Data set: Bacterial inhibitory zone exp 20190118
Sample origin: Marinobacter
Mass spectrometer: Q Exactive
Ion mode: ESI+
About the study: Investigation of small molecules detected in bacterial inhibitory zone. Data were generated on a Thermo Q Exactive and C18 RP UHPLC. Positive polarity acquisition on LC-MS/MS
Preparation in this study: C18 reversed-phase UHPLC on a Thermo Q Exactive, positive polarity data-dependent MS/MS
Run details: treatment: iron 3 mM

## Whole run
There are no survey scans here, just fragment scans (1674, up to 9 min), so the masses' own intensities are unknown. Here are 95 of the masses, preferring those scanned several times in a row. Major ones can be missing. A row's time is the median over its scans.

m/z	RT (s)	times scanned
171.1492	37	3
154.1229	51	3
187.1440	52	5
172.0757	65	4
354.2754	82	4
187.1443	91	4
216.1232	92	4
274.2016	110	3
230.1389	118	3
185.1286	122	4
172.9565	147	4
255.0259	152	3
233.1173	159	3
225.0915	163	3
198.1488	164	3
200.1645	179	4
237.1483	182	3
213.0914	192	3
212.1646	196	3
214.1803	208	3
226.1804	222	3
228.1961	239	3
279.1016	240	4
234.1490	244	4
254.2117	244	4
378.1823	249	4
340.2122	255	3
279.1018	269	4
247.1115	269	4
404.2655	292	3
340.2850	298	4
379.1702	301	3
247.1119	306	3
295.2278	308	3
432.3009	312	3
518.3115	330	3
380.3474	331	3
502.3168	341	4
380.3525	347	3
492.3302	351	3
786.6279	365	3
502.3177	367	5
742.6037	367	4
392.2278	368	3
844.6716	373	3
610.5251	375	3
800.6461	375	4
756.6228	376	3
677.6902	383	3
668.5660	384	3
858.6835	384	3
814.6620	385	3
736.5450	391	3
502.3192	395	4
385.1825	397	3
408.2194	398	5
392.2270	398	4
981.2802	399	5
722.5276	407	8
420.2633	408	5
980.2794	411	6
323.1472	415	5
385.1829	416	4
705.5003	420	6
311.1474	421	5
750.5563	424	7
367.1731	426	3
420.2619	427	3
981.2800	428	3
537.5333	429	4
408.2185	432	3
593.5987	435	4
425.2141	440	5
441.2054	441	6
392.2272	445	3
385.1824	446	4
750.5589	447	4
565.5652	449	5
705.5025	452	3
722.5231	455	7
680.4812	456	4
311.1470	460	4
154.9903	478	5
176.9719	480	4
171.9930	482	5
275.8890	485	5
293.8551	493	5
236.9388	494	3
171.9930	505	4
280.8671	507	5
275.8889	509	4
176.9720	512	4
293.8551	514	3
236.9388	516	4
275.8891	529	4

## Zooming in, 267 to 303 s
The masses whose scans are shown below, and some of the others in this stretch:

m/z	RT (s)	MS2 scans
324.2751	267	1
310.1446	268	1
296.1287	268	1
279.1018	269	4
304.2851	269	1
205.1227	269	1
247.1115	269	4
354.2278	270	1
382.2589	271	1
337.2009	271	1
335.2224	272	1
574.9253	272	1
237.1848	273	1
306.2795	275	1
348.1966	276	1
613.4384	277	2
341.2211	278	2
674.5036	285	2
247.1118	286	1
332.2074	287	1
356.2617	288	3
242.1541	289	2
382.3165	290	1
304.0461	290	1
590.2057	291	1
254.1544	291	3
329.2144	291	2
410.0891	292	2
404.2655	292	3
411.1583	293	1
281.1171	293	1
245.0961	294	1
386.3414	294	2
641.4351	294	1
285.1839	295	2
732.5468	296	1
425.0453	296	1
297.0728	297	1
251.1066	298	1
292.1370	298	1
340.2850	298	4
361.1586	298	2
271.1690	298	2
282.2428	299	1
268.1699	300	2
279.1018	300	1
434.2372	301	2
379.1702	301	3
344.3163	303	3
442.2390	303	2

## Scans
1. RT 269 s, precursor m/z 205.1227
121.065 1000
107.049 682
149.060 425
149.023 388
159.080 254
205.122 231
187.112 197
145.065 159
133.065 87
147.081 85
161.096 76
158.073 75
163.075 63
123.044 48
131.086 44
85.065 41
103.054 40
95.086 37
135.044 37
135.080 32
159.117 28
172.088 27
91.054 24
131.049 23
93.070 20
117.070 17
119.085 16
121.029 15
Composition C13H17O2+; not identified further. (p = 1.00).
Annotated peaks:
- 85.065 C5H9O+
- 103.054 C8H7+
- 107.049 C7H7O+ (C6H10O lost)
- 121.065 C8H9O+ (C5H8O lost)
- 123.044 C7H7O2+ (C6H10 lost)
- 131.086 C10H11+ (C3H6O2 lost)
- 133.065 C9H9O+ (C4H8O lost)
- 145.065 C10H9O+ (C3H8O lost)
- 147.081 C10H11O+ (C3H6O lost)
- 149.060 C9H9O2+ (C4H8 lost)
- 159.080 C11H11O+ (C2H6O lost)
- 161.096 C11H13O+ (C2H4O lost)
- 163.075 C10H11O2+ (C3H6 lost)
- 187.112 C13H15O+ (H2O lost)
- 205.122 C13H17O2+ precursor

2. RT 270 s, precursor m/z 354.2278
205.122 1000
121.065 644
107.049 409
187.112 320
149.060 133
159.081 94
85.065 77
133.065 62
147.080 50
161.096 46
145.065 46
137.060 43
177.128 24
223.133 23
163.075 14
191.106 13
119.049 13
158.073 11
Composition C19H32NO5+; not identified further. (p = 0.99).
Annotated peaks:
- 85.065 C5H9O+
- 107.049 C7H7O+
- 121.065 C8H9O+
- 133.065 C9H9O+
- 137.060 C8H9O2+
- 145.065 C10H9O+
- 147.080 C10H11O+
- 149.060 C9H9O2+
- 159.081 C11H11O+
- 161.096 C11H13O+
- 187.112 C13H15O+
- 205.122 C13H17O2+

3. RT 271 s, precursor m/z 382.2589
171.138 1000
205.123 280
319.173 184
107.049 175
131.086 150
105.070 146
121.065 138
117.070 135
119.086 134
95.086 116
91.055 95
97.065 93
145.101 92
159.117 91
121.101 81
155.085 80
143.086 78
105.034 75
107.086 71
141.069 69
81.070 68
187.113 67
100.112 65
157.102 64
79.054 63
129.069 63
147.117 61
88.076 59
Tentative composition C21H36NO5+. (p = 0.87).
Annotated peaks:
- 79.054 C6H7+
- 81.070 C6H9+
- 91.055 C7H7+
- 95.086 C7H11+
- 97.065 C6H9O+
- 105.034 C7H5O+
- 105.070 C8H9+
- 107.049 C7H7O+
- 107.086 C8H11+
- 117.070 C9H9+
- 119.086 C9H11+
- 121.065 C8H9O+
- 121.101 C9H13+
- 129.069 C10H9+
- 131.086 C10H11+
- 141.069 C11H9+
- 143.086 C11H11+
- 145.101 C11H13+
- 147.117 C11H15+
- 155.085 C12H11+
- 157.102 C12H13+
- 159.117 C12H15+
- 171.138 C10H19O2+
- 187.113 C13H15O+
- 205.123 C13H17O2+

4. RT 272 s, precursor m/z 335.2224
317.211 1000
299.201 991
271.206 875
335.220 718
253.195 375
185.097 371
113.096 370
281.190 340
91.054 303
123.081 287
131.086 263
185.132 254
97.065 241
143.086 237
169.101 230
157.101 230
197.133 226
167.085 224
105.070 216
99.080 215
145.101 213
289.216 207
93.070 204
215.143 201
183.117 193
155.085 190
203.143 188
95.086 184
Composition C20H31O4+; not identified further. (p = 1.00).
Annotated peaks:
- 91.054 C7H7+
- 93.070 C7H9+
- 95.086 C7H11+
- 97.065 C6H9O+
- 99.080 C6H11O+
- 105.070 C8H9+
- 113.096 C7H13O+
- 131.086 C10H11+
- 143.086 C11H11+
- 145.101 C11H13+
- 155.085 C12H11+
- 157.101 C12H13+
- 167.085 C13H11+
- 169.101 C13H13+
- 183.117 C14H15+
- 185.132 C14H17+
- 203.143 C14H19O+
- 215.143 C15H19O+
- 253.195 C19H25+
- 271.206 C19H27O+ (CH2O2 + H2O lost)
- 281.190 C20H25O+ (3 H2O lost)
- 289.216 C19H29O2+ (CH2O2 lost)
- 299.201 C20H27O2+ (2 H2O lost)
- 317.211 C20H29O3+ (H2O lost)
- 335.220 C20H31O4+ precursor

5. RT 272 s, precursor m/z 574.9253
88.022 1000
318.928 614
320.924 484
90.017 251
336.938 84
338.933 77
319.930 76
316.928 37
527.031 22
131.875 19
Likely inorganic or metal-containing ion. (p = 0.65)

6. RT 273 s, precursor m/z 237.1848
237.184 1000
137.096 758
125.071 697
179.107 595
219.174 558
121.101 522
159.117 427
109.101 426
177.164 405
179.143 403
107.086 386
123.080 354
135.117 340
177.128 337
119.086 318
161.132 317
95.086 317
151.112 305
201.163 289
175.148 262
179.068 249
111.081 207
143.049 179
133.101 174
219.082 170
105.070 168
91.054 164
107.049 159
Composition C15H25O2+; not identified further. (p = 1.00).
Annotated peaks:
- 91.054 C7H7+
- 95.086 C7H11+
- 105.070 C8H9+
- 107.049 C7H7O+
- 107.086 C8H11+
- 109.101 C8H13+
- 111.081 C7H11O+
- 119.086 C9H11+
- 121.101 C9H13+
- 133.101 C10H13+
- 135.117 C10H15+
- 137.096 C9H13O+
- 151.112 C10H15O+ (C5H10O lost)
- 159.117 C12H15+
- 161.132 C12H17+ (C3H8O2 lost)
- 175.148 C13H19+ (C2H6O2 lost)
- 177.128 C12H17O+ (C3H8O lost)
- 177.164 C13H21+ (C2H4O2 lost)
- 179.107 C11H15O2+ (C4H10 lost)
- 179.143 C12H19O+ (C3H6O lost)
- 201.163 C15H21+ (2 H2O lost)
- 219.174 C15H23O+ (H2O lost)
- 237.184 C15H25O2+ precursor

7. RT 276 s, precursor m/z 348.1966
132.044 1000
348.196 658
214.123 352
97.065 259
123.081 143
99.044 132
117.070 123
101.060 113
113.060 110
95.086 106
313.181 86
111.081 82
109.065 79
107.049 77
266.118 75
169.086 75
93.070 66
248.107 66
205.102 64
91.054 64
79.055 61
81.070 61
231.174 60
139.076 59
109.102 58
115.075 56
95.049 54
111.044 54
Ranked ion formulas (unconfirmed): C23H26NO2+ 0.64. Top candidate: [M+H]+ of C23H25NO2. If C23H26NO2+: assigned product ions: 266.118 C17H16NO2+, 248.107 C17H14NO+, 214.123 C14H16NO+, 205.102 C16H13+, 139.076 C8H11O2+, 132.044 C8H6NO+, 117.070 C9H9+, 115.075 C6H11O2+, 113.060 C6H9O2+, 111.081 C7H11O+, 111.044 C6H7O2+, 109.102 C8H13+, 109.065 C7H9O+, 107.049 C7H7O+, 101.060 C5H9O2+, 99.044 C5H7O2+, 97.065 C6H9O+, 95.086 C7H11+, 95.049 C6H7O+, 93.070 C7H9+, 91.054 C7H7+, 81.070 C6H9+, 79.055 C6H7+.

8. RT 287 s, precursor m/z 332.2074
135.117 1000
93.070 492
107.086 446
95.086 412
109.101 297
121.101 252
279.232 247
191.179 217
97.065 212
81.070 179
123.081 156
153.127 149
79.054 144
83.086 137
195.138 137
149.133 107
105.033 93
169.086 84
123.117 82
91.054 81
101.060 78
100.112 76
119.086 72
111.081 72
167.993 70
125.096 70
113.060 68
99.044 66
Tentative composition C16H30NO6+. (p = 0.61).
Annotated peaks:
- 79.054 C6H7+
- 81.070 C6H9+
- 83.086 C6H11+
- 91.054 C7H7+
- 93.070 C7H9+
- 95.086 C7H11+
- 97.065 C6H9O+
- 99.044 C5H7O2+
- 101.060 C5H9O2+
- 105.033 C7H5O+
- 107.086 C8H11+
- 109.101 C8H13+
- 111.081 C7H11O+
- 113.060 C6H9O2+
- 119.086 C9H11+
- 121.101 C9H13+
- 123.117 C9H15+
- 125.096 C8H13O+
- 135.117 C10H15+
- 149.133 C11H17+
- 153.127 C10H17O+
- 169.086 C9H13O3+
- 191.179 C14H23+
- 195.138 C12H19O2+

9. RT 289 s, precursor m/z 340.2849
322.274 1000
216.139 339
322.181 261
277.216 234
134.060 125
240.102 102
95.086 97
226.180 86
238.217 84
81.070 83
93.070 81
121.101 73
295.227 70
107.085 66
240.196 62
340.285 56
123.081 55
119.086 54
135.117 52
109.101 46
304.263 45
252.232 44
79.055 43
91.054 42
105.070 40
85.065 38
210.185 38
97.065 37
Composition C20H38NO3+; not identified further. (p = 1.00).
Annotated peaks:
- 79.055 C6H7+
- 81.070 C6H9+
- 91.054 C7H7+
- 93.070 C7H9+
- 95.086 C7H11+
- 107.085 C8H11+
- 109.101 C8H13+
- 119.086 C9H11+
- 121.101 C9H13+
- 134.060 C8H8NO+
- 135.117 C10H15+
- 226.180 C13H24NO2+
- 238.217 C15H28NO+
- 240.196 C14H26NO2+
- 252.232 C16H30NO+ (C4H8O2 lost)
- 277.216 C18H29O2+
- 295.227 C18H31O3+ (C2H7N lost)
- 304.263 C20H34NO+ (2 H2O lost)
- 322.274 C20H36NO2+ (H2O lost)
- 340.285 C20H38NO3+ precursor

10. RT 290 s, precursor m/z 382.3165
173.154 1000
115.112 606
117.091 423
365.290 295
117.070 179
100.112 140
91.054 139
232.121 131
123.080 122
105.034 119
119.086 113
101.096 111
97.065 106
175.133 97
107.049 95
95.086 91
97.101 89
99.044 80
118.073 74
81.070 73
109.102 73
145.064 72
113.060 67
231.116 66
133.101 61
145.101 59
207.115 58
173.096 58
Likely formula C19H40O6 ([M+NH4]+, ion C19H44NO6+). (p = 0.94). Class: Organooxygen compounds.
Chance of each structure for C19H40O6 [M+NH4]+:
- 5,8,11,14-tetramethyl-4,7,10,13,16-pentaoxaicosan-2-ol, CCCCOCC(C)OCC(C)OCC(C)OCC(C)OCC(C)O, p=7%
- CCCCOC(C)COC(C)COC(C)COC(C)COC(C)CO, p=4%
- not listed, p=89%
Annotated peaks:
- 81.070 C6H9+
- 91.054 C7H7+
- 95.086 C7H11+
- 97.065 C6H9O+
- 97.101 C7H13+
- 99.044 C5H7O2+
- 101.096 C6H13O+
- 105.034 C7H5O+
- 107.049 C7H7O+
- 109.102 C8H13+
- 113.060 C6H9O2+
- 115.112 C7H15O+
- 117.070 C9H9+
- 117.091 C6H13O2+
- 119.086 C9H11+
- 133.101 C10H13+
- 145.101 C11H13+
- 173.154 C10H21O2+
- 175.133 C9H19O3+
- 365.290 C19H41O6+ (NH3 lost)

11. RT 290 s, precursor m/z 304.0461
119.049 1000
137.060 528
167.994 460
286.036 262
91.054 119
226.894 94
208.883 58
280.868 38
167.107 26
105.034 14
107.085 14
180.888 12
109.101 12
Likely formula C15H13NO2S2 ([M+H]+, ion C15H14NO2S2+). (p = 0.97). Class: Benzothiazoles.
Annotated peaks:
- 91.054 C7H7+
- 119.049 C8H7O+
- 137.060 C8H9O2+
- 167.994 C7H6NS2+
- 286.036 C15H12NOS2+ (H2O lost)

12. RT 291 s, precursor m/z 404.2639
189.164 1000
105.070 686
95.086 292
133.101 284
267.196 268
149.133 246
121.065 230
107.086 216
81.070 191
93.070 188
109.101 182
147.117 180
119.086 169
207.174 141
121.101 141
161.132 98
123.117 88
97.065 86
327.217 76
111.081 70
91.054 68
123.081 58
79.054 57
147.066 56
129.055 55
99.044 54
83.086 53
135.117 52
Likely formula C20H34O7 ([M+NH4]+, ion C20H38NO7+). (p = 0.97).
Annotated peaks:
- 79.054 C6H7+
- 81.070 C6H9+
- 83.086 C6H11+
- 91.054 C7H7+
- 93.070 C7H9+
- 95.086 C7H11+
- 97.065 C6H9O+
- 99.044 C5H7O2+
- 105.070 C8H9+
- 107.086 C8H11+
- 109.101 C8H13+
- 111.081 C7H11O+
- 119.086 C9H11+
- 121.065 C8H9O+
- 121.101 C9H13+
- 123.117 C9H15+
- 129.055 C6H9O3+
- 133.101 C10H13+
- 135.117 C10H15+
- 147.066 C6H11O4+
- 147.117 C11H15+
- 149.133 C11H17+
- 161.132 C12H17+
- 189.164 C14H21+
- 207.174 C14H23O+
- 267.196 C16H27O3+
- 327.217 C18H31O5+ (C2H7NO2 lost)

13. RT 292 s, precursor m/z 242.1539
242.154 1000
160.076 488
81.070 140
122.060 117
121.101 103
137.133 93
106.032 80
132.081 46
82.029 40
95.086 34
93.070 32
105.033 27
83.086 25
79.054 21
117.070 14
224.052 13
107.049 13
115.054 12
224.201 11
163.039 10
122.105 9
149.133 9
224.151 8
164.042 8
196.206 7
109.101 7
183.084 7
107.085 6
Composition C16H20NO+; not identified further. (p = 1.00).
Annotated peaks:
- 79.054 C6H7+
- 81.070 C6H9+
- 82.029 C4H4NO+
- 83.086 C6H11+
- 93.070 C7H9+
- 95.086 C7H11+
- 105.033 C7H5O+
- 121.101 C9H13+
- 122.060 C7H8NO+
- 132.081 C9H10N+
- 137.133 C10H17+
- 160.076 C10H10NO+ (C6H10 lost)
- 242.154 C16H20NO+ precursor

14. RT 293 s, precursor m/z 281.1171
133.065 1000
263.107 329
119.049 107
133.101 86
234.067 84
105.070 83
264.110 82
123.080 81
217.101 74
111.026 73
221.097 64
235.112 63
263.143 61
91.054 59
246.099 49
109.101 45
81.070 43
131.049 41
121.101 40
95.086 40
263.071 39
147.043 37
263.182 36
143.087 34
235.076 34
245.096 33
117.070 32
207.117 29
Composition C18H17O3+; not identified further. (p = 0.99).
Annotated peaks:
- 81.070 C6H9+
- 91.054 C7H7+
- 95.086 C7H11+
- 105.070 C8H9+
- 119.049 C8H7O+
- 131.049 C9H7O+
- 133.065 C9H9O+
- 133.101 C10H13+
- 217.101 C17H13+ (CH2O2 + H2O lost)
- 221.097 C16H13O+ (C2H4O2 lost)
- 235.112 C17H15O+ (CH2O2 lost)
- 263.107 C18H15O2+ (H2O lost)

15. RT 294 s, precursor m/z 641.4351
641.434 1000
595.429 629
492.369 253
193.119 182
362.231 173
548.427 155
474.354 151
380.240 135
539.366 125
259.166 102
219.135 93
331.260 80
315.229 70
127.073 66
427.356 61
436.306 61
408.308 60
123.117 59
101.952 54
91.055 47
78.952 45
Losses from the precursor: CH2O2 to 595.429. Fragments with one fitting formula: 123.117 C9H15+, 91.055 C7H7+.

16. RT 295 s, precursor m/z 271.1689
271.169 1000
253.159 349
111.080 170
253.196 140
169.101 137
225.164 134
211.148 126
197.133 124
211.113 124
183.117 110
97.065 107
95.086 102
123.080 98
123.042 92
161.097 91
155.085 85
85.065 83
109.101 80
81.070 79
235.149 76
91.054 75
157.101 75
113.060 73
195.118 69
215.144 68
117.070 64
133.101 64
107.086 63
Composition C18H23O2+; not identified further. (p = 0.98).
Annotated peaks:
- 81.070 C6H9+
- 85.065 C5H9O+
- 91.054 C7H7+
- 95.086 C7H11+
- 97.065 C6H9O+
- 107.086 C8H11+
- 109.101 C8H13+
- 111.080 C7H11O+
- 113.060 C6H9O2+
- 117.070 C9H9+
- 133.101 C10H13+
- 155.085 C12H11+
- 157.101 C12H13+
- 161.097 C11H13O+
- 169.101 C13H13+
- 183.117 C14H15+ (C4H8O2 lost)
- 195.118 C15H15+ (C3H8O2 lost)
- 197.133 C15H17+ (C3H6O2 lost)
- 211.148 C16H19+ (C2H4O2 lost)
- 215.144 C15H19O+ (C3H4O lost)
- 225.164 C17H21+ (CH2O2 lost)
- 235.149 C18H19+ (2 H2O lost)
- 253.159 C18H21O+ (H2O lost)
- 271.169 C18H23O2+ precursor

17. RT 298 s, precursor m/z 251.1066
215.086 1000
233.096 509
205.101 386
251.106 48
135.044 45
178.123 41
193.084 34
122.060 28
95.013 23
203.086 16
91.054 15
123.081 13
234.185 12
Composition C17H15O2+; not identified further. (p = 0.98).
Annotated peaks:
- 135.044 C8H7O2+
- 205.101 C16H13+ (CH2O2 lost)
- 215.086 C17H11+ (2 H2O lost)
- 233.096 C17H13O+ (H2O lost)
- 251.106 C17H15O2+ precursor

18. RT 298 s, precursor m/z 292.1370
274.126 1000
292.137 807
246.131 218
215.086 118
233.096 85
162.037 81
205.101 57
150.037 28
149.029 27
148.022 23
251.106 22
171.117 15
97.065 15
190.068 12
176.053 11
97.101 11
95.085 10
Likely formula C16H21NO2S ([M+H]+, ion C16H22NO2S+). (p = 0.99). Class: Benzothiazoles.
Chance of each structure for C16H21NO2S [M+H]+:
- O=C(O)CCCCCCCCc1nc2ccccc2s1 (in silico), p=22%
- not listed, p=78%
Annotated peaks:
- 162.037 C9H8NS+
- 205.101 C16H13+
- 246.131 C15H20NS+ (CH2O2 lost)
- 274.126 C16H20NOS+ (H2O lost)
- 292.137 C16H22NO2S+ precursor

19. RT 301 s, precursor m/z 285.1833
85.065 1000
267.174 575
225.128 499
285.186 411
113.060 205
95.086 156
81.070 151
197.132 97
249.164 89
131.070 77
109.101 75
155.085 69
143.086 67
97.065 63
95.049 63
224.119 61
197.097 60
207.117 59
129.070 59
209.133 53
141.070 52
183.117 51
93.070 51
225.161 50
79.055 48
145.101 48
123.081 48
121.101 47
Composition C19H25O2+; not identified further. (p = 1.00).
Annotated peaks:
- 79.055 C6H7+
- 81.070 C6H9+
- 85.065 C5H9O+
- 93.070 C7H9+
- 95.049 C6H7O+
- 95.086 C7H11+
- 97.065 C6H9O+
- 109.101 C8H13+
- 113.060 C6H9O2+
- 121.101 C9H13+
- 129.070 C10H9+
- 141.070 C11H9+
- 143.086 C11H11+
- 145.101 C11H13+
- 155.085 C12H11+
- 183.117 C14H15+
- 197.097 C14H13O+ (C5H12O lost)
- 197.132 C15H17+ (C4H8O2 lost)
- 207.117 C16H15+
- 209.133 C16H17+ (C3H8O2 lost)
- 225.128 C16H17O+ (C3H8O lost)
- 249.164 C19H21+ (2 H2O lost)
- 267.174 C19H23O+ (H2O lost)
- 285.186 C19H25O2+ precursor

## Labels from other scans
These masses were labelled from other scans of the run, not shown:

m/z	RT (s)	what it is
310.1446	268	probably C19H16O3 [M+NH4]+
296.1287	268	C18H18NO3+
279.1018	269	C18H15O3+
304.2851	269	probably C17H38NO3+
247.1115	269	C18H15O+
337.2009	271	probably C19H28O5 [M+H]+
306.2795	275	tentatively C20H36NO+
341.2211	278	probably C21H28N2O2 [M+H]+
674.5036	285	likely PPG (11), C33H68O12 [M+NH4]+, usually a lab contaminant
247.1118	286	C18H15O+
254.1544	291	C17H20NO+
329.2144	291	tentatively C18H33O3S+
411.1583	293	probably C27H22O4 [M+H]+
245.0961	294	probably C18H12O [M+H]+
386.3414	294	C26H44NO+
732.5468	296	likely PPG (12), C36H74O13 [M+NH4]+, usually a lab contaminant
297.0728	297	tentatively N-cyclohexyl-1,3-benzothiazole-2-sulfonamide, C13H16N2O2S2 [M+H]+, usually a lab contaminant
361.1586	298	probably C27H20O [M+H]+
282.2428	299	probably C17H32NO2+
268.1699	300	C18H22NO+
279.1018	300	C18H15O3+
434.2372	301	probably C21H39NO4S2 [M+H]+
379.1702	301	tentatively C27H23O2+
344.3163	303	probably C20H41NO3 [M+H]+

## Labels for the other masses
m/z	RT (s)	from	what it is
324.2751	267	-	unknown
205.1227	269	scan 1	C13H17O2+
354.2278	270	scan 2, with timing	probably [M+NH4]+ of the molecule that gives 337.2009 (C19H28O5)
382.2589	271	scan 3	tentatively C21H36NO5+
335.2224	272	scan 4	C20H31O4+
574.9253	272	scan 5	probably an inorganic or metal-containing ion
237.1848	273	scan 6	C15H25O2+
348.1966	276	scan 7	unknown
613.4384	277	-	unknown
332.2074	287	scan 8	tentatively C16H30NO6+
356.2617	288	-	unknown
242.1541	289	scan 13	C16H20NO+
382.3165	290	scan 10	probably C19H40O6 [M+NH4]+
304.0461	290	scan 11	probably C15H13NO2S2 [M+H]+
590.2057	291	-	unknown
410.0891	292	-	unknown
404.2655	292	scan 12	probably C20H34O7 [M+NH4]+
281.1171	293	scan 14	C18H17O3+
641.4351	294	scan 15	unknown
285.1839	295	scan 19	C19H25O2+
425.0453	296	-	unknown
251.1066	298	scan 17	C17H15O2+
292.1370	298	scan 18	probably C16H21NO2S [M+H]+
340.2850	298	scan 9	C20H38NO3+
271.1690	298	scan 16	C18H23O2+
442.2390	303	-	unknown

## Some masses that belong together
- At 271 s, 2 masses probably come from one molecule, C19H28O5: 337.2009 [M+H]+ and 354.2278 [M+NH4]+.